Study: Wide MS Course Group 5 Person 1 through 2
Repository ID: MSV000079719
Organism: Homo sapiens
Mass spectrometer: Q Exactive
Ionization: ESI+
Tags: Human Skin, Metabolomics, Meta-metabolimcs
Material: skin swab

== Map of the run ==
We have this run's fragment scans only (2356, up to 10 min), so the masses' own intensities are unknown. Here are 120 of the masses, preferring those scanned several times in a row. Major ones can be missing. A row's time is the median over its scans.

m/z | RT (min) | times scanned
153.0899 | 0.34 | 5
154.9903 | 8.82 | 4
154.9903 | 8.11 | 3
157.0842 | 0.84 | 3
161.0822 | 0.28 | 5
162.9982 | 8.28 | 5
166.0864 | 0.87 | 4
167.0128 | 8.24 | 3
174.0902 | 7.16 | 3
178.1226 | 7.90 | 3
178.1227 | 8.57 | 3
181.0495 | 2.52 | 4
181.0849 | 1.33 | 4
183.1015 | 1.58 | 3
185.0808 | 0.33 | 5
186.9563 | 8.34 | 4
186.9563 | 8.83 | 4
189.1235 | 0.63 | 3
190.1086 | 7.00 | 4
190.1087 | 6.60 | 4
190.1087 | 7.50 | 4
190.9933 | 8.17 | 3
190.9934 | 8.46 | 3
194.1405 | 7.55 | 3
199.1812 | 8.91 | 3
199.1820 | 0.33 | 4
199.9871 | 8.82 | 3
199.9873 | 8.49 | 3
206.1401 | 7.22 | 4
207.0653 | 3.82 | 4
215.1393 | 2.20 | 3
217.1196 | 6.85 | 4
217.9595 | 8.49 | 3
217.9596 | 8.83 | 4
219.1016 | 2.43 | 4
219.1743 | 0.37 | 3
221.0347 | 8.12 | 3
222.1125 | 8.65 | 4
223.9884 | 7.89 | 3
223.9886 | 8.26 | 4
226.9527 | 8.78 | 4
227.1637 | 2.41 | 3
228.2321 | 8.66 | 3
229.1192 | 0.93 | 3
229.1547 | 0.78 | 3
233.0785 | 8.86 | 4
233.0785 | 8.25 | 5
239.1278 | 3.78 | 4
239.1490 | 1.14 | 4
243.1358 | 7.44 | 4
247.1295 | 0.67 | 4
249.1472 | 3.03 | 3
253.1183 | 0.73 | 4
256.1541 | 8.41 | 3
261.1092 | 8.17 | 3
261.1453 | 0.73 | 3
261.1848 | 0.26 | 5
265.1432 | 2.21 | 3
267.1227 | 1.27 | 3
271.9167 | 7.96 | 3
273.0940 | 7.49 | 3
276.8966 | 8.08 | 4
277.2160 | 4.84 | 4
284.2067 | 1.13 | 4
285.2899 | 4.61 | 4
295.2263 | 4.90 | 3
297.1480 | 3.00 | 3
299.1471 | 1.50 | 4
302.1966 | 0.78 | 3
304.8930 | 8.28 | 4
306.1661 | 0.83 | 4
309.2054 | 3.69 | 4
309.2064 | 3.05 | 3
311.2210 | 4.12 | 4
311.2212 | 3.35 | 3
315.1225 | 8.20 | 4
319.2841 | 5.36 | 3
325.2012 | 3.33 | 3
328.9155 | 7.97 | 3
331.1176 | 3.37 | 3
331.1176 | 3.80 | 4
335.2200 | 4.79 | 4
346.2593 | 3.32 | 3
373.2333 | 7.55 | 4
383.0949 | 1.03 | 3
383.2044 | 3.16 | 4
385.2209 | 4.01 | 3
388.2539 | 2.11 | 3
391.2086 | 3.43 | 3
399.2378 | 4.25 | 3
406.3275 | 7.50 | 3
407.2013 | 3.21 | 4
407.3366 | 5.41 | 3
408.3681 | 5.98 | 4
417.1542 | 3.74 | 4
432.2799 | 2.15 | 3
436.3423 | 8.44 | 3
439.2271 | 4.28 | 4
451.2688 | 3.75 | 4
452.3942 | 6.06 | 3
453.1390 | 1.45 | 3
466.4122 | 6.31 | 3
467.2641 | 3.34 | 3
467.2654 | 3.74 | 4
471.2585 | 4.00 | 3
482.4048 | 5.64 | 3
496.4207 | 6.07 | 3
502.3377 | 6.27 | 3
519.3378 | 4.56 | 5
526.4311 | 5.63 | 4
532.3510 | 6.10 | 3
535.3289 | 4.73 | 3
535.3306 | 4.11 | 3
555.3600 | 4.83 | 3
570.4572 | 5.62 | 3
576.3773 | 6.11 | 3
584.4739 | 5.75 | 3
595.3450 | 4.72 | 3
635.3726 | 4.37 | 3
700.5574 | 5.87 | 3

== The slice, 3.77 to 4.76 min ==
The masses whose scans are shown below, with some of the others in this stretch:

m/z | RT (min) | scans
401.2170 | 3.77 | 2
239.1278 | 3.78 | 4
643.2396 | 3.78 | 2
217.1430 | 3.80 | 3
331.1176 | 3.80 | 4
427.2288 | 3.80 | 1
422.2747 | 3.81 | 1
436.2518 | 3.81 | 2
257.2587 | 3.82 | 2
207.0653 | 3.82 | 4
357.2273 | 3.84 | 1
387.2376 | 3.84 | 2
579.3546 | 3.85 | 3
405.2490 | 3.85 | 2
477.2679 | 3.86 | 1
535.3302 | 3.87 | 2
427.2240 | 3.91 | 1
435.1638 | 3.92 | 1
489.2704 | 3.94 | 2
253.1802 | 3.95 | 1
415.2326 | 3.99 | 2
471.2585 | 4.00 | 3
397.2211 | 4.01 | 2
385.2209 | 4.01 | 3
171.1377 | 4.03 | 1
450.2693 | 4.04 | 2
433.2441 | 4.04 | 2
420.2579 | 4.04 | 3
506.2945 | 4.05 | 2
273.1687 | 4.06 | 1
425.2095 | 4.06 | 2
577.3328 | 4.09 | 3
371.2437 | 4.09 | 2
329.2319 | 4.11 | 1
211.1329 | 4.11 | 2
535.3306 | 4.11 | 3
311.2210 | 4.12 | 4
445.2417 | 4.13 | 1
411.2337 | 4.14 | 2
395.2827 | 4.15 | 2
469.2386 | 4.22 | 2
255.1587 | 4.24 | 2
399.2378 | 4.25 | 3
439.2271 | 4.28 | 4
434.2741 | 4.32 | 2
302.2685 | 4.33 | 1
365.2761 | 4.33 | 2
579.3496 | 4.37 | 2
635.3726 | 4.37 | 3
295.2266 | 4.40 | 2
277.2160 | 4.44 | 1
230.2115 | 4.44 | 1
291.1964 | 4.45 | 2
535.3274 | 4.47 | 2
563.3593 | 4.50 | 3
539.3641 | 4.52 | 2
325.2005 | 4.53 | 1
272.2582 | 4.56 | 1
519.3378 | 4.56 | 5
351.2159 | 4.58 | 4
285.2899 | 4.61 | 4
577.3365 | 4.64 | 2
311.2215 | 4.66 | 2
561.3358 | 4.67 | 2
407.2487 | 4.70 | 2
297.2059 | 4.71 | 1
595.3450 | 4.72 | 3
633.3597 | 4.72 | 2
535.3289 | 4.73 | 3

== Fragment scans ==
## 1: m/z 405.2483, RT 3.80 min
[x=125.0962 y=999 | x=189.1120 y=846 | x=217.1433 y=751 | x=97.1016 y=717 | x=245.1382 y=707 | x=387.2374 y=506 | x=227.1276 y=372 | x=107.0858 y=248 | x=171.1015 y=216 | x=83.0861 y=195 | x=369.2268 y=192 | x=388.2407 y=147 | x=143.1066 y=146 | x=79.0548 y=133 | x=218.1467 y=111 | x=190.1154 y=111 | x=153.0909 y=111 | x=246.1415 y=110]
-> Ion formula probably C20H37O8+.
Assigned peaks:
- 387.2374 C20H35O7+ (loss of H2O)
- 369.2268 C20H33O6+ (loss of 2 H2O)
- 245.1382 C12H21O5+
- 227.1276 C12H19O4+
- 217.1433 C11H21O4+
- 189.1120 C9H17O4+
- 171.1015 C9H15O3+
- 153.0909 C9H13O2+
- 143.1066 C8H15O2+
- 125.0962 C8H13O+
- 107.0858 C8H11+
- 97.1016 C7H13+
- 83.0861 C6H11+
- 79.0548 C6H7+

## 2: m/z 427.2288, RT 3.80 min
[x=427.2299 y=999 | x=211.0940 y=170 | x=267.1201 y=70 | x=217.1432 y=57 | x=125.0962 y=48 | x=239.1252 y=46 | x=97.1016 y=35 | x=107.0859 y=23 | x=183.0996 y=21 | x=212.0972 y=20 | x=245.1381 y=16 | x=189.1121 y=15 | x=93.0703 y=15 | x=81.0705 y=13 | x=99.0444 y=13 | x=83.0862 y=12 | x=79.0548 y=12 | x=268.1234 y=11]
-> Ion formula probably C20H36NaO8+.
Assigned peaks:
- 427.2299 C20H36NaO8+ precursor
- 267.1201 C12H20NaO5+
- 245.1381 C12H21O5+
- 239.1252 C11H20NaO4+
- 217.1432 C11H21O4+
- 211.0940 C9H16NaO4+
- 189.1121 C9H17O4+
- 183.0996 C8H16NaO3+
- 125.0962 C8H13O+
- 107.0859 C8H11+
- 99.0444 C5H7O2+
- 97.1016 C7H13+
- 93.0703 C7H9+
- 83.0862 C6H11+
- 81.0705 C6H9+
- 79.0548 C6H7+

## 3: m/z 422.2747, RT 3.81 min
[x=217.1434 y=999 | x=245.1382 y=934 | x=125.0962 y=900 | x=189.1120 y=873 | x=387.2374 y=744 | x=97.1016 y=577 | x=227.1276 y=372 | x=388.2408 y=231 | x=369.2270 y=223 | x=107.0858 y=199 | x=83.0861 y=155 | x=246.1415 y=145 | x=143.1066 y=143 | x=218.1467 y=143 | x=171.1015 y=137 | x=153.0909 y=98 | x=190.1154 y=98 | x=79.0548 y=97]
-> Ion formula probably C20H40NO8+.
Assigned peaks:
- 387.2374 C20H35O7+ (loss of H2O + NH3)
- 369.2270 C20H33O6+ (loss of 2 H2O + NH3)
- 245.1382 C12H21O5+
- 227.1276 C12H19O4+
- 217.1434 C11H21O4+
- 189.1120 C9H17O4+
- 171.1015 C9H15O3+
- 153.0909 C9H13O2+
- 143.1066 C8H15O2+
- 125.0962 C8H13O+
- 107.0858 C8H11+
- 97.1016 C7H13+
- 83.0861 C6H11+
- 79.0548 C6H7+

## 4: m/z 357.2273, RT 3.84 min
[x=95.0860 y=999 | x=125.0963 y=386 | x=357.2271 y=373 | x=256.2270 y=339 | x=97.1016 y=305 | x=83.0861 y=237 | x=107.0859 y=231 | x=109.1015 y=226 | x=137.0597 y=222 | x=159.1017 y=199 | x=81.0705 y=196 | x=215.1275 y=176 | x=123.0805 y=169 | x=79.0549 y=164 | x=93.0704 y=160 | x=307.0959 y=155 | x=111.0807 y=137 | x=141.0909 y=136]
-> Likely formula C19H32O6 ([M+H]+, ion C19H33O6+). Estimated probability 0.77.
Assigned peaks:
- 357.2271 C19H33O6+ precursor
- 215.1275 C11H19O4+
- 159.1017 C8H15O3+
- 141.0909 C8H13O2+
- 137.0597 C8H9O2+
- 125.0963 C8H13O+
- 111.0807 C7H11O+
- 109.1015 C8H13+
- 107.0859 C8H11+
- 97.1016 C7H13+
- 95.0860 C7H11+
- 93.0704 C7H9+
- 83.0861 C6H11+
- 81.0705 C6H9+
- 79.0549 C6H7+

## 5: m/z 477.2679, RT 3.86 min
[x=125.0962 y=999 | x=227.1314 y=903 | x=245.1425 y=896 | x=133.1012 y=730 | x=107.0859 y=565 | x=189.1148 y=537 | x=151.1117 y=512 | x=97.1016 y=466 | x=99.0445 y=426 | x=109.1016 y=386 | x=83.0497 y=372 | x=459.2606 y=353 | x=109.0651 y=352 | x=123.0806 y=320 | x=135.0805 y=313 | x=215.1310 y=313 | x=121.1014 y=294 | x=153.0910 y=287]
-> Ion formula probably C23H41O10+. This ion alone may not settle the call. Estimated probability 0.61.
Assigned peaks:
- 459.2606 C23H39O9+ (loss of H2O)
- 153.0910 C9H13O2+
- 151.1117 C10H15O+
- 135.0805 C9H11O+
- 133.1012 C10H13+
- 125.0962 C8H13O+
- 121.1014 C9H13+
- 109.1016 C8H13+
- 109.0651 C7H9O+
- 107.0859 C8H11+
- 99.0445 C5H7O2+
- 97.1016 C7H13+
- 83.0497 C5H7O+

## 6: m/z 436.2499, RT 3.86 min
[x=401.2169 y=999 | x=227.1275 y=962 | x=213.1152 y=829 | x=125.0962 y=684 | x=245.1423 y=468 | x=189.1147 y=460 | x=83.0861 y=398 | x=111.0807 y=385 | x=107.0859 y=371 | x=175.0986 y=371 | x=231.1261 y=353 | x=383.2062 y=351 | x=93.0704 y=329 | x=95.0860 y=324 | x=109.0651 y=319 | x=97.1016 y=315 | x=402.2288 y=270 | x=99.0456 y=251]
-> Fragments with one fitting formula: 111.0807 C7H11O+, 109.0651 C7H9O+, 107.0859 C8H11+, 97.1016 C7H13+, 95.0860 C7H11+, 93.0704 C7H9+, 83.0861 C6H11+. Ranked ion formulas (unconfirmed): C24H38NO4S+, score 0.48.

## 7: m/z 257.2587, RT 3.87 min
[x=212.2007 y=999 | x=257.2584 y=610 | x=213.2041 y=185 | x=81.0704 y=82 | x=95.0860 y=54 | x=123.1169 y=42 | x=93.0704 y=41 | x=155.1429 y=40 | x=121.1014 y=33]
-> Likely N-[3-(dimethylamino)propyl]decanamide, CCCCCCCCCC(=O)NCCCN(C)C (C15H32N2O, [M+H]+). Estimated probability 0.76. Likely class: Fatty Acyls.
Structure candidates for C15H32N2O [M+H]+, most likely first:
- N-[3-(dimethylamino)propyl]decanamide, CCCCCCCCCC(=O)NCCCN(C)C, p=76%
- none of these, p=24%
Assigned peaks:
- 257.2584 C15H33N2O+ precursor
- 212.2007 C13H26NO+ (loss of C2H7N)
- 155.1429 C10H19O+
- 123.1169 C9H15+
- 95.0860 C7H11+
- 93.0704 C7H9+
- 81.0704 C6H9+

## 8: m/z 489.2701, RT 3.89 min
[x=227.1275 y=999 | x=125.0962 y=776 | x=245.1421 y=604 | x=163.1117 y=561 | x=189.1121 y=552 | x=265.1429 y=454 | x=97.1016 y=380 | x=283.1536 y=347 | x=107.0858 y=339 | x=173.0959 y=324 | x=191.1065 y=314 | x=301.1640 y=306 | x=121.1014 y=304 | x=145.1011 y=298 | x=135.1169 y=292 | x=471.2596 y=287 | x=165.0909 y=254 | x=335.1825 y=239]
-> Composition C24H41O10+; not identified further. Estimated probability 0.98.
Assigned peaks:
- 471.2596 C24H39O9+ (loss of H2O)
- 301.1640 C15H25O6+
- 283.1536 C15H23O5+
- 265.1429 C15H21O4+
- 227.1275 C12H19O4+
- 191.1065 C12H15O2+
- 189.1121 C9H17O4+
- 173.0959 C12H13O+
- 165.0909 C10H13O2+
- 163.1117 C11H15O+
- 145.1011 C11H13+
- 135.1169 C10H15+
- 125.0962 C8H13O+
- 121.1014 C9H13+
- 107.0858 C8H11+
- 97.1016 C7H13+

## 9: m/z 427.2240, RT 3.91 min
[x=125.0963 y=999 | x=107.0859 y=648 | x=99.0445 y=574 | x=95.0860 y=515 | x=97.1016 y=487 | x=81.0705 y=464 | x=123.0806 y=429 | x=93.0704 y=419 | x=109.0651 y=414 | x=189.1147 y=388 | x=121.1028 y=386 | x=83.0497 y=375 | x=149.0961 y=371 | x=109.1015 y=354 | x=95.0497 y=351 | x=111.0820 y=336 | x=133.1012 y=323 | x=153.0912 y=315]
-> Fragments with one fitting formula: 133.1012 C10H13+, 109.1015 C8H13+, 109.0651 C7H9O+, 107.0859 C8H11+, 99.0445 C5H7O2+, 97.1016 C7H13+, 95.0860 C7H11+, 95.0497 C6H7O+, 93.0704 C7H9+, 83.0497 C5H7O+, 81.0705 C6H9+. Ranked ion formulas (unconfirmed): C24H31N2O5+, score 0.09.

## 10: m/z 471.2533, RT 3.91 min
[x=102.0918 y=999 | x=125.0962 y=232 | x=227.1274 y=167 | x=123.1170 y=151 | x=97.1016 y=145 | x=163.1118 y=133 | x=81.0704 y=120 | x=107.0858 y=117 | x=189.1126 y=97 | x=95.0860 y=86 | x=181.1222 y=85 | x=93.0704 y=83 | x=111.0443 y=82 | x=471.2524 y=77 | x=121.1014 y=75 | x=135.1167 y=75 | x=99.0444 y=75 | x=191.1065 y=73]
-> Fragments with one fitting formula: 135.1167 C10H15+, 123.1170 C9H15+, 121.1014 C9H13+, 111.0443 C6H7O2+, 107.0858 C8H11+, 102.0918 C5H12NO+, 99.0444 C5H7O2+, 97.1016 C7H13+, 95.0860 C7H11+, 93.0704 C7H9+, 81.0704 C6H9+. Ranked ion formulas (unconfirmed): C19H39N2O11+, score 0.14.

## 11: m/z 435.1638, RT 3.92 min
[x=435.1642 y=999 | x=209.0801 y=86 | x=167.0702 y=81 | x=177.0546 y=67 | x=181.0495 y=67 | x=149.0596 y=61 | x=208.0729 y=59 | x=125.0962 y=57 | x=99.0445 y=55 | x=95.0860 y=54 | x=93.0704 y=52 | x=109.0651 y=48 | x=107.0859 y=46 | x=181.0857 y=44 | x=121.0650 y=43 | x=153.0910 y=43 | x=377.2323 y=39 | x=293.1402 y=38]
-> Ion formula probably C22H27O9+. This ion alone may not settle the call. Estimated probability 0.73.
Assigned peaks:
- 435.1642 C22H27O9+ precursor
- 293.1402 C16H21O5+
- 209.0801 C11H13O4+
- 208.0729 C11H12O4+•
- 181.0857 C10H13O3+
- 181.0495 C9H9O4+
- 177.0546 C10H9O3+
- 167.0702 C9H11O3+
- 153.0910 C9H13O2+
- 149.0596 C9H9O2+
- 125.0962 C8H13O+
- 121.0650 C8H9O+
- 109.0651 C7H9O+
- 107.0859 C8H11+
- 99.0445 C5H7O2+
- 95.0860 C7H11+
- 93.0704 C7H9+

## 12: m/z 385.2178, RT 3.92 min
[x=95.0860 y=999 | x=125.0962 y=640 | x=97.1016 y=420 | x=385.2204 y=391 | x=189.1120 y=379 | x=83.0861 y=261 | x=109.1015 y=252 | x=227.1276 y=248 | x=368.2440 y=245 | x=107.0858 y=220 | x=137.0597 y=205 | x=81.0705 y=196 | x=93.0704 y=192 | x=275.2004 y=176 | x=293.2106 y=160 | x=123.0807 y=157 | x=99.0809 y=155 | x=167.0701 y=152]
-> Fragments with one fitting formula: 109.1015 C8H13+, 107.0858 C8H11+, 99.0809 C6H11O+, 97.1016 C7H13+, 95.0860 C7H11+, 93.0704 C7H9+, 83.0861 C6H11+, 81.0705 C6H9+.

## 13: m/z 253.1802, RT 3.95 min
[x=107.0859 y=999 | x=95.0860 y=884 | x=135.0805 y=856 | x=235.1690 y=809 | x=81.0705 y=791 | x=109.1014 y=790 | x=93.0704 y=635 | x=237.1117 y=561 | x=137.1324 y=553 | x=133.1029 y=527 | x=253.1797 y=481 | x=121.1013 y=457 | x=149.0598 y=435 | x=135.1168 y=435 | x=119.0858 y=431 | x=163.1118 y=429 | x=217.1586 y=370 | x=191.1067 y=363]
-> Likely formula C15H24O3 ([M+H]+, ion C15H25O3+). Estimated probability 0.93.
Assigned peaks:
- 253.1797 C15H25O3+ precursor
- 235.1690 C15H23O2+ (loss of H2O)
- 217.1586 C15H21O+ (loss of 2 H2O)
- 191.1067 C12H15O2+
- 163.1118 C11H15O+ (loss of C4H10O2)
- 137.1324 C10H17+
- 135.1168 C10H15+
- 135.0805 C9H11O+
- 121.1013 C9H13+
- 119.0858 C9H11+
- 109.1014 C8H13+
- 107.0859 C8H11+
- 95.0860 C7H11+
- 93.0704 C7H9+
- 81.0705 C6H9+

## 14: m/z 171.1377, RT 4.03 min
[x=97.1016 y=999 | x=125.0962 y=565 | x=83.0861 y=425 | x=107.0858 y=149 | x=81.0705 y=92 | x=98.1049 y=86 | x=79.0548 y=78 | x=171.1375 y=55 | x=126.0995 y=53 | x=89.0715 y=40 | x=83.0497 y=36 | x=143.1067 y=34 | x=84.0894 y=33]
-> Composition C10H19O2+; not identified further. Estimated probability 1.00. Likely class: Fatty Acyls. Possibly formed in the source.
Assigned peaks:
- 171.1375 C10H19O2+ precursor
- 125.0962 C8H13O+ (loss of C2H6O)
- 107.0858 C8H11+
- 97.1016 C7H13+ (loss of C3H6O2)
- 83.0861 C6H11+ (loss of C4H8O2)
- 81.0705 C6H9+ (loss of C4H10O2)
- 79.0548 C6H7+

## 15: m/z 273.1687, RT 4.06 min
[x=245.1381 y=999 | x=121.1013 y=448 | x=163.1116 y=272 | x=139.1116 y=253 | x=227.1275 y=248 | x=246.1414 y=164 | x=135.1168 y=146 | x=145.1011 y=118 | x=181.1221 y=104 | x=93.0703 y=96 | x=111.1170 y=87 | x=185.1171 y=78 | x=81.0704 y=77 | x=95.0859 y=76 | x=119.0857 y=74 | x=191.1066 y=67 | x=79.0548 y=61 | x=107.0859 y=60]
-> Likely formula C14H24O5 ([M+H]+, ion C14H25O5+). Estimated probability 0.97.
Assigned peaks:
- 245.1381 C12H21O5+ (loss of C2H4)
- 227.1275 C12H19O4+ (loss of C2H6O)
- 191.1066 C12H15O2+
- 185.1171 C10H17O3+ (loss of C4H8O2)
- 181.1221 C11H17O2+ (loss of C3H8O3)
- 163.1116 C11H15O+
- 145.1011 C11H13+
- 139.1116 C9H15O+
- 135.1168 C10H15+
- 121.1013 C9H13+
- 119.0857 C9H11+
- 111.1170 C8H15+
- 107.0859 C8H11+
- 95.0859 C7H11+
- 93.0703 C7H9+
- 81.0704 C6H9+
- 79.0548 C6H7+

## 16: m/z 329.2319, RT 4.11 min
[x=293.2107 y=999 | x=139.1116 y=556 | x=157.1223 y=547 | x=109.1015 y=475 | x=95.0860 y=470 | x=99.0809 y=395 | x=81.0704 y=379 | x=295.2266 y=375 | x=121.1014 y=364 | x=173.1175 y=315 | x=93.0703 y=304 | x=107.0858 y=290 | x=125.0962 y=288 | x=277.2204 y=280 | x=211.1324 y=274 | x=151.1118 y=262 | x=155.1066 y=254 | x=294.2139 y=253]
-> Likely formula C18H32O5 ([M+H]+, ion C18H33O5+). Estimated probability 0.81.
Assigned peaks:
- 293.2107 C18H29O3+ (loss of 2 H2O)
- 211.1324 C12H19O3+
- 173.1175 C9H17O3+
- 157.1223 C9H17O2+
- 155.1066 C9H15O2+
- 151.1118 C10H15O+
- 139.1116 C9H15O+
- 125.0962 C8H13O+
- 121.1014 C9H13+
- 109.1015 C8H13+
- 107.0858 C8H11+
- 99.0809 C6H11O+
- 95.0860 C7H11+
- 93.0703 C7H9+
- 81.0704 C6H9+

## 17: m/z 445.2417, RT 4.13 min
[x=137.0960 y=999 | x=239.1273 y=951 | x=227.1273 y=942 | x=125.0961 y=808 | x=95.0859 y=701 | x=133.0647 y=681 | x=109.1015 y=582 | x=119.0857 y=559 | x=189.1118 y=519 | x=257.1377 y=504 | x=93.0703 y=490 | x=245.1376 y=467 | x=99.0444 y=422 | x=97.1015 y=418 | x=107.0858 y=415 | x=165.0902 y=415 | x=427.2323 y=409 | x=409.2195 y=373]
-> Composition C22H37O9+; not identified further. Estimated probability 0.90.
Assigned peaks:
- 427.2323 C22H35O8+ (loss of H2O)
- 257.1377 C13H21O5+
- 245.1376 C12H21O5+
- 239.1273 C13H19O4+
- 227.1273 C12H19O4+
- 189.1118 C9H17O4+
- 165.0902 C10H13O2+
- 137.0960 C9H13O+
- 133.0647 C9H9O+
- 125.0961 C8H13O+
- 119.0857 C9H11+
- 109.1015 C8H13+
- 107.0858 C8H11+
- 99.0444 C5H7O2+
- 97.1015 C7H13+
- 95.0859 C7H11+
- 93.0703 C7H9+

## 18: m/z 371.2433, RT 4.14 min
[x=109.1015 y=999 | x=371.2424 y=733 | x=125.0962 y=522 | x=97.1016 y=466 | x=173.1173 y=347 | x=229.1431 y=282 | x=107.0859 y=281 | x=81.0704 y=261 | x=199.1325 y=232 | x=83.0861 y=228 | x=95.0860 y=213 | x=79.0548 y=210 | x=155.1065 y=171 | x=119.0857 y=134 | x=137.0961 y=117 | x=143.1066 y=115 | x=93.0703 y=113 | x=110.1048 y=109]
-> Level 4: C20H34O6 | [M+H]+.
Assigned peaks:
- 371.2424 C20H35O6+ precursor
- 229.1431 C12H21O4+
- 199.1325 C11H19O3+
- 173.1173 C9H17O3+
- 155.1065 C9H15O2+
- 143.1066 C8H15O2+
- 137.0961 C9H13O+
- 125.0962 C8H13O+
- 119.0857 C9H11+
- 109.1015 C8H13+
- 107.0859 C8H11+
- 97.1016 C7H13+
- 95.0860 C7H11+
- 93.0703 C7H9+
- 83.0861 C6H11+
- 81.0704 C6H9+
- 79.0548 C6H7+

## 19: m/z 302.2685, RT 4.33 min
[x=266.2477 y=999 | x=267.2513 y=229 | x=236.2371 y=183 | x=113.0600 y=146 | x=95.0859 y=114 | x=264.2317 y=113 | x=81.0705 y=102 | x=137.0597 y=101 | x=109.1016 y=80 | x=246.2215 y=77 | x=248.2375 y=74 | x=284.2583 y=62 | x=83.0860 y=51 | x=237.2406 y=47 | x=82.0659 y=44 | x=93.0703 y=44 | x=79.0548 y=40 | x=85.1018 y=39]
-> Likely formula C17H35NO3 ([M+H]+, ion C17H36NO3+). Estimated probability 0.98.
Assigned peaks:
- 284.2583 C17H34NO2+ (loss of H2O)
- 266.2477 C17H32NO+ (loss of 2 H2O)
- 248.2375 C17H30N+ (loss of 3 H2O)
- 236.2371 C16H30N+
- 113.0600 C6H9O2+
- 109.1016 C8H13+
- 95.0859 C7H11+
- 93.0703 C7H9+
- 83.0860 C6H11+
- 82.0659 C5H8N+
- 81.0705 C6H9+

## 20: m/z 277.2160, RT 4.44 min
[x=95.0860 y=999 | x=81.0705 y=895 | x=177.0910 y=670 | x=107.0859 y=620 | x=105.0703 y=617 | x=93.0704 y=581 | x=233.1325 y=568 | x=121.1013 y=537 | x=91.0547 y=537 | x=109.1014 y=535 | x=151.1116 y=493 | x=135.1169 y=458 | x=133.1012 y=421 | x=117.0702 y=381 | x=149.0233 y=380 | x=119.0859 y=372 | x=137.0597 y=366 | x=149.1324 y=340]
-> C18H28O2, [M+H]+: FA 18:4 or an isomer (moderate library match). Double-bond position and branching are not determined. Class: fatty acid.
Assigned peaks:
- 151.1116 C10H15O+
- 149.1324 C11H17+
- 137.0597 C8H9O2+
- 135.1169 C10H15+
- 133.1012 C10H13+
- 121.1013 C9H13+
- 119.0859 C9H11+
- 117.0702 C9H9+
- 109.1014 C8H13+
- 107.0859 C8H11+
- 105.0703 C8H9+
- 95.0860 C7H11+
- 93.0704 C7H9+
- 91.0547 C7H7+
- 81.0705 C6H9+

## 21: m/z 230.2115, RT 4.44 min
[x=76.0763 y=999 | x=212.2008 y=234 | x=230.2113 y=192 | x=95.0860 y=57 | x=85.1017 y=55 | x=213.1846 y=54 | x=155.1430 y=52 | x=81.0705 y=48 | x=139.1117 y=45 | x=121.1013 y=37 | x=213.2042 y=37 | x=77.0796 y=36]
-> Likely formula C13H27NO2 ([M+H]+, ion C13H28NO2+). Estimated probability 0.99. Likely class: Fatty Acyls.
Structure candidates for C13H27NO2 [M+H]+, most likely first:
- N-(2-hydroxypropyl)decanamide, CCCCCCCCCC(=O)NCC(C)O, p=38%
- none of these, p=62%
Assigned peaks:
- 230.2113 C13H28NO2+ precursor
- 213.1846 C13H25O2+ (loss of NH3)
- 212.2008 C13H26NO+ (loss of H2O)
- 155.1430 C10H19O+ (loss of C3H9NO)
- 95.0860 C7H11+
- 85.1017 C6H13+
- 81.0705 C6H9+
- 76.0763 C3H10NO+

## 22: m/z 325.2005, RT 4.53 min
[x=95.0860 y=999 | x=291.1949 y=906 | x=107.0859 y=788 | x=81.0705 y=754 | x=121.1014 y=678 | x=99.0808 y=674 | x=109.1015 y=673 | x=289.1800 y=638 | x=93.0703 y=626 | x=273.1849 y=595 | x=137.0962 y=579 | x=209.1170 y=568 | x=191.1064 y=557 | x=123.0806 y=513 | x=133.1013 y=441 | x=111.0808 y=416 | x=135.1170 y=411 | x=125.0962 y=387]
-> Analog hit: FA 18:3;O2 | [M+H-H2O]+ | delta +31.9898 | +O2. Ion formula C18H29O5+. Treat the relationship as a lead only.
Assigned peaks:
- 209.1170 C12H17O3+
- 191.1064 C12H15O2+
- 137.0962 C9H13O+
- 135.1170 C10H15+
- 133.1013 C10H13+
- 125.0962 C8H13O+
- 121.1014 C9H13+
- 111.0808 C7H11O+
- 109.1015 C8H13+
- 107.0859 C8H11+
- 95.0860 C7H11+
- 93.0703 C7H9+
- 81.0705 C6H9+

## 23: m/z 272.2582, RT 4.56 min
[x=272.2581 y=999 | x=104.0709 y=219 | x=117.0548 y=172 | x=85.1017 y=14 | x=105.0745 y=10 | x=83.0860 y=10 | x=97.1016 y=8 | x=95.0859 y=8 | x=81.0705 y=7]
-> Composition C16H34NO2+; not identified further. Estimated probability 1.00.
Assigned peaks:
- 272.2581 C16H34NO2+ precursor
- 85.1017 C6H13+
- 83.0860 C6H11+

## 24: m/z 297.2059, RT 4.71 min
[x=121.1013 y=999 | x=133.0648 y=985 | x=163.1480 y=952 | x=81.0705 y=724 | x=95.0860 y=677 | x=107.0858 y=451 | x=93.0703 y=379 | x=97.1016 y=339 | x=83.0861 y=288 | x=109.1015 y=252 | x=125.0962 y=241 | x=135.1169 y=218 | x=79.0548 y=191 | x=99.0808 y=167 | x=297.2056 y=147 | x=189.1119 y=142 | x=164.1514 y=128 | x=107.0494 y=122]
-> Composition C17H29O4+; not identified further. Estimated probability 0.97.
Assigned peaks:
- 297.2056 C17H29O4+ precursor
- 189.1119 C9H17O4+
- 163.1480 C12H19+
- 135.1169 C10H15+
- 133.0648 C9H9O+
- 125.0962 C8H13O+
- 121.1013 C9H13+
- 109.1015 C8H13+
- 107.0858 C8H11+
- 107.0494 C7H7O+
- 99.0808 C6H11O+
- 97.1016 C7H13+
- 95.0860 C7H11+
- 93.0703 C7H9+
- 83.0861 C6H11+
- 81.0705 C6H9+
- 79.0548 C6H7+

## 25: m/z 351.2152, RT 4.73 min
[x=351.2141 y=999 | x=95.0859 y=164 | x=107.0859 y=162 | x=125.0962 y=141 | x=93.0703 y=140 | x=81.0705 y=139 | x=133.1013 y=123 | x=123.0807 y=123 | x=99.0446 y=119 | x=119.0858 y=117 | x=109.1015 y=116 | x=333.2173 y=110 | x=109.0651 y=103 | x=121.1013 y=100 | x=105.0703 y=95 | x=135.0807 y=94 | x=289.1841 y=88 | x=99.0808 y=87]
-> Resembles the [M+H-H2O]+ spectrum of FA 18:3;O2 (m/z 293.2111); the precursor differs by +C2H2O2. Ion formula C20H31O5+. The link is tentative.
Assigned peaks:
- 351.2141 C20H31O5+ precursor
- 135.0807 C9H11O+
- 133.1013 C10H13+
- 125.0962 C8H13O+
- 121.1013 C9H13+
- 119.0858 C9H11+
- 109.1015 C8H13+
- 109.0651 C7H9O+
- 107.0859 C8H11+
- 105.0703 C8H9+
- 95.0859 C7H11+
- 93.0703 C7H9+
- 81.0705 C6H9+

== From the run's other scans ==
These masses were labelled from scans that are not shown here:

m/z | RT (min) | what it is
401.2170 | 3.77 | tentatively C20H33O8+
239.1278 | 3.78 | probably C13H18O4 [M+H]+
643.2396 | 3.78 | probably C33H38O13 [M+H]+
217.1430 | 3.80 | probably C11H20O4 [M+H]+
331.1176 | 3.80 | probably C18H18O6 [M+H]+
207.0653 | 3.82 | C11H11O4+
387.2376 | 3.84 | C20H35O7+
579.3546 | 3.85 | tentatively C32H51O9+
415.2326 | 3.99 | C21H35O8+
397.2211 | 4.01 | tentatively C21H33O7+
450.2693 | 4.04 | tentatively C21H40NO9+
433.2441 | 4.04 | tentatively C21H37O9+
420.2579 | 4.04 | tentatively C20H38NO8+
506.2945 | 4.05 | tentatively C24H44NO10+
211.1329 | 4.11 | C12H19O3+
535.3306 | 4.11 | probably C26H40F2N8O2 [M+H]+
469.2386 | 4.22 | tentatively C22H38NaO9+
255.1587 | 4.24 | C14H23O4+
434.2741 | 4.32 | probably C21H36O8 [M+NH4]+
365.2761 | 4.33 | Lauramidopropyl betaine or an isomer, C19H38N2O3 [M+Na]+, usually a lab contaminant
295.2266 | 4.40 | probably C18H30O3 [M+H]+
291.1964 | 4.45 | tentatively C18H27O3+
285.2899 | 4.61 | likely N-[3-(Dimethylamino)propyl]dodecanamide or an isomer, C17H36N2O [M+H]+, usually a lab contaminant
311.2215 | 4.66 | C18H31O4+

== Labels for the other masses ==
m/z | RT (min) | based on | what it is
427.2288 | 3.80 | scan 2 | tentatively C20H36NaO8+
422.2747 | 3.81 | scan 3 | tentatively C20H40NO8+
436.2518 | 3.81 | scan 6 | no label
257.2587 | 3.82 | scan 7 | likely N-[3-(dimethylamino)propyl]decanamide, C15H32N2O [M+H]+, usually a lab contaminant
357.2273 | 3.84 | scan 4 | probably C19H32O6 [M+H]+
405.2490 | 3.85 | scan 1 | tentatively C20H37O8+
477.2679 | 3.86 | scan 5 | tentatively C23H41O10+
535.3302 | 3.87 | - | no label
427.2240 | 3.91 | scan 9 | no label
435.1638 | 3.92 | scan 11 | tentatively C22H27O9+
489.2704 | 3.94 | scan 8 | C24H41O10+
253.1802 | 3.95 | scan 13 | probably C15H24O3 [M+H]+
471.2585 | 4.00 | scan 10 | no label
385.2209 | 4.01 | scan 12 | no label
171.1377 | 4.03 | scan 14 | C10H19O2+
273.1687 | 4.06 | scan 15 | probably C14H24O5 [M+H]+
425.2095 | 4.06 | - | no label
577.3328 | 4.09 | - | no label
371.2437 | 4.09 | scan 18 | probably C20H34O6 [M+H]+
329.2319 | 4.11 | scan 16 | probably C18H32O5 [M+H]+
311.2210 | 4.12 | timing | probably [M+H-H2O]+ of the molecule that gives 329.2319 (C18H32O5)
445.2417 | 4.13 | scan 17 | C22H37O9+
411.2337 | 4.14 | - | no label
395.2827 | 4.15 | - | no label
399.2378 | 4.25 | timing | probably [M+H-H2O]+ of the molecule that gives 434.2741 (C21H36O8)
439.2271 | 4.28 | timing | probably [M+Na]+ of the molecule that gives 434.2741 (C21H36O8)
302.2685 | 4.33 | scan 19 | probably C17H35NO3 [M+H]+
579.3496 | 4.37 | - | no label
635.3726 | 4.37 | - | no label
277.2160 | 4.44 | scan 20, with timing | tentatively FA 18:4 or an isomer, C18H28O2 [M+H]+, though it may just be [M+H-H2O]+ of the molecule that gives 295.2266 (C18H30O3)
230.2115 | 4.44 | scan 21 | probably C13H27NO2 [M+H]+
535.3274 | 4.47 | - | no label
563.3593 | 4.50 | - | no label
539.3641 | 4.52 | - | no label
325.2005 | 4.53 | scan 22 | C18H29O5+
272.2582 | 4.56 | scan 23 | C16H34NO2+
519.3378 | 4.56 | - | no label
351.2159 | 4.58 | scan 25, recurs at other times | C20H31O5+ (perhaps background, or a peak's tail)
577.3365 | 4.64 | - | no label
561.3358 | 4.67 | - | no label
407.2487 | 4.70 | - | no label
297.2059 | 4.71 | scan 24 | C17H29O4+
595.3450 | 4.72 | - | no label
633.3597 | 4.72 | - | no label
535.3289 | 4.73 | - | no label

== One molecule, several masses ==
- At 4.11 min, 2 masses probably come from one molecule, C18H32O5: 329.2319 [M+H]+ and 311.2210 [M+H-H2O]+.
- At 4.32 min, 3 masses probably come from one molecule, C21H36O8: 434.2741 [M+NH4]+, 439.2271 [M+Na]+ and 399.2378 [M+H-H2O]+.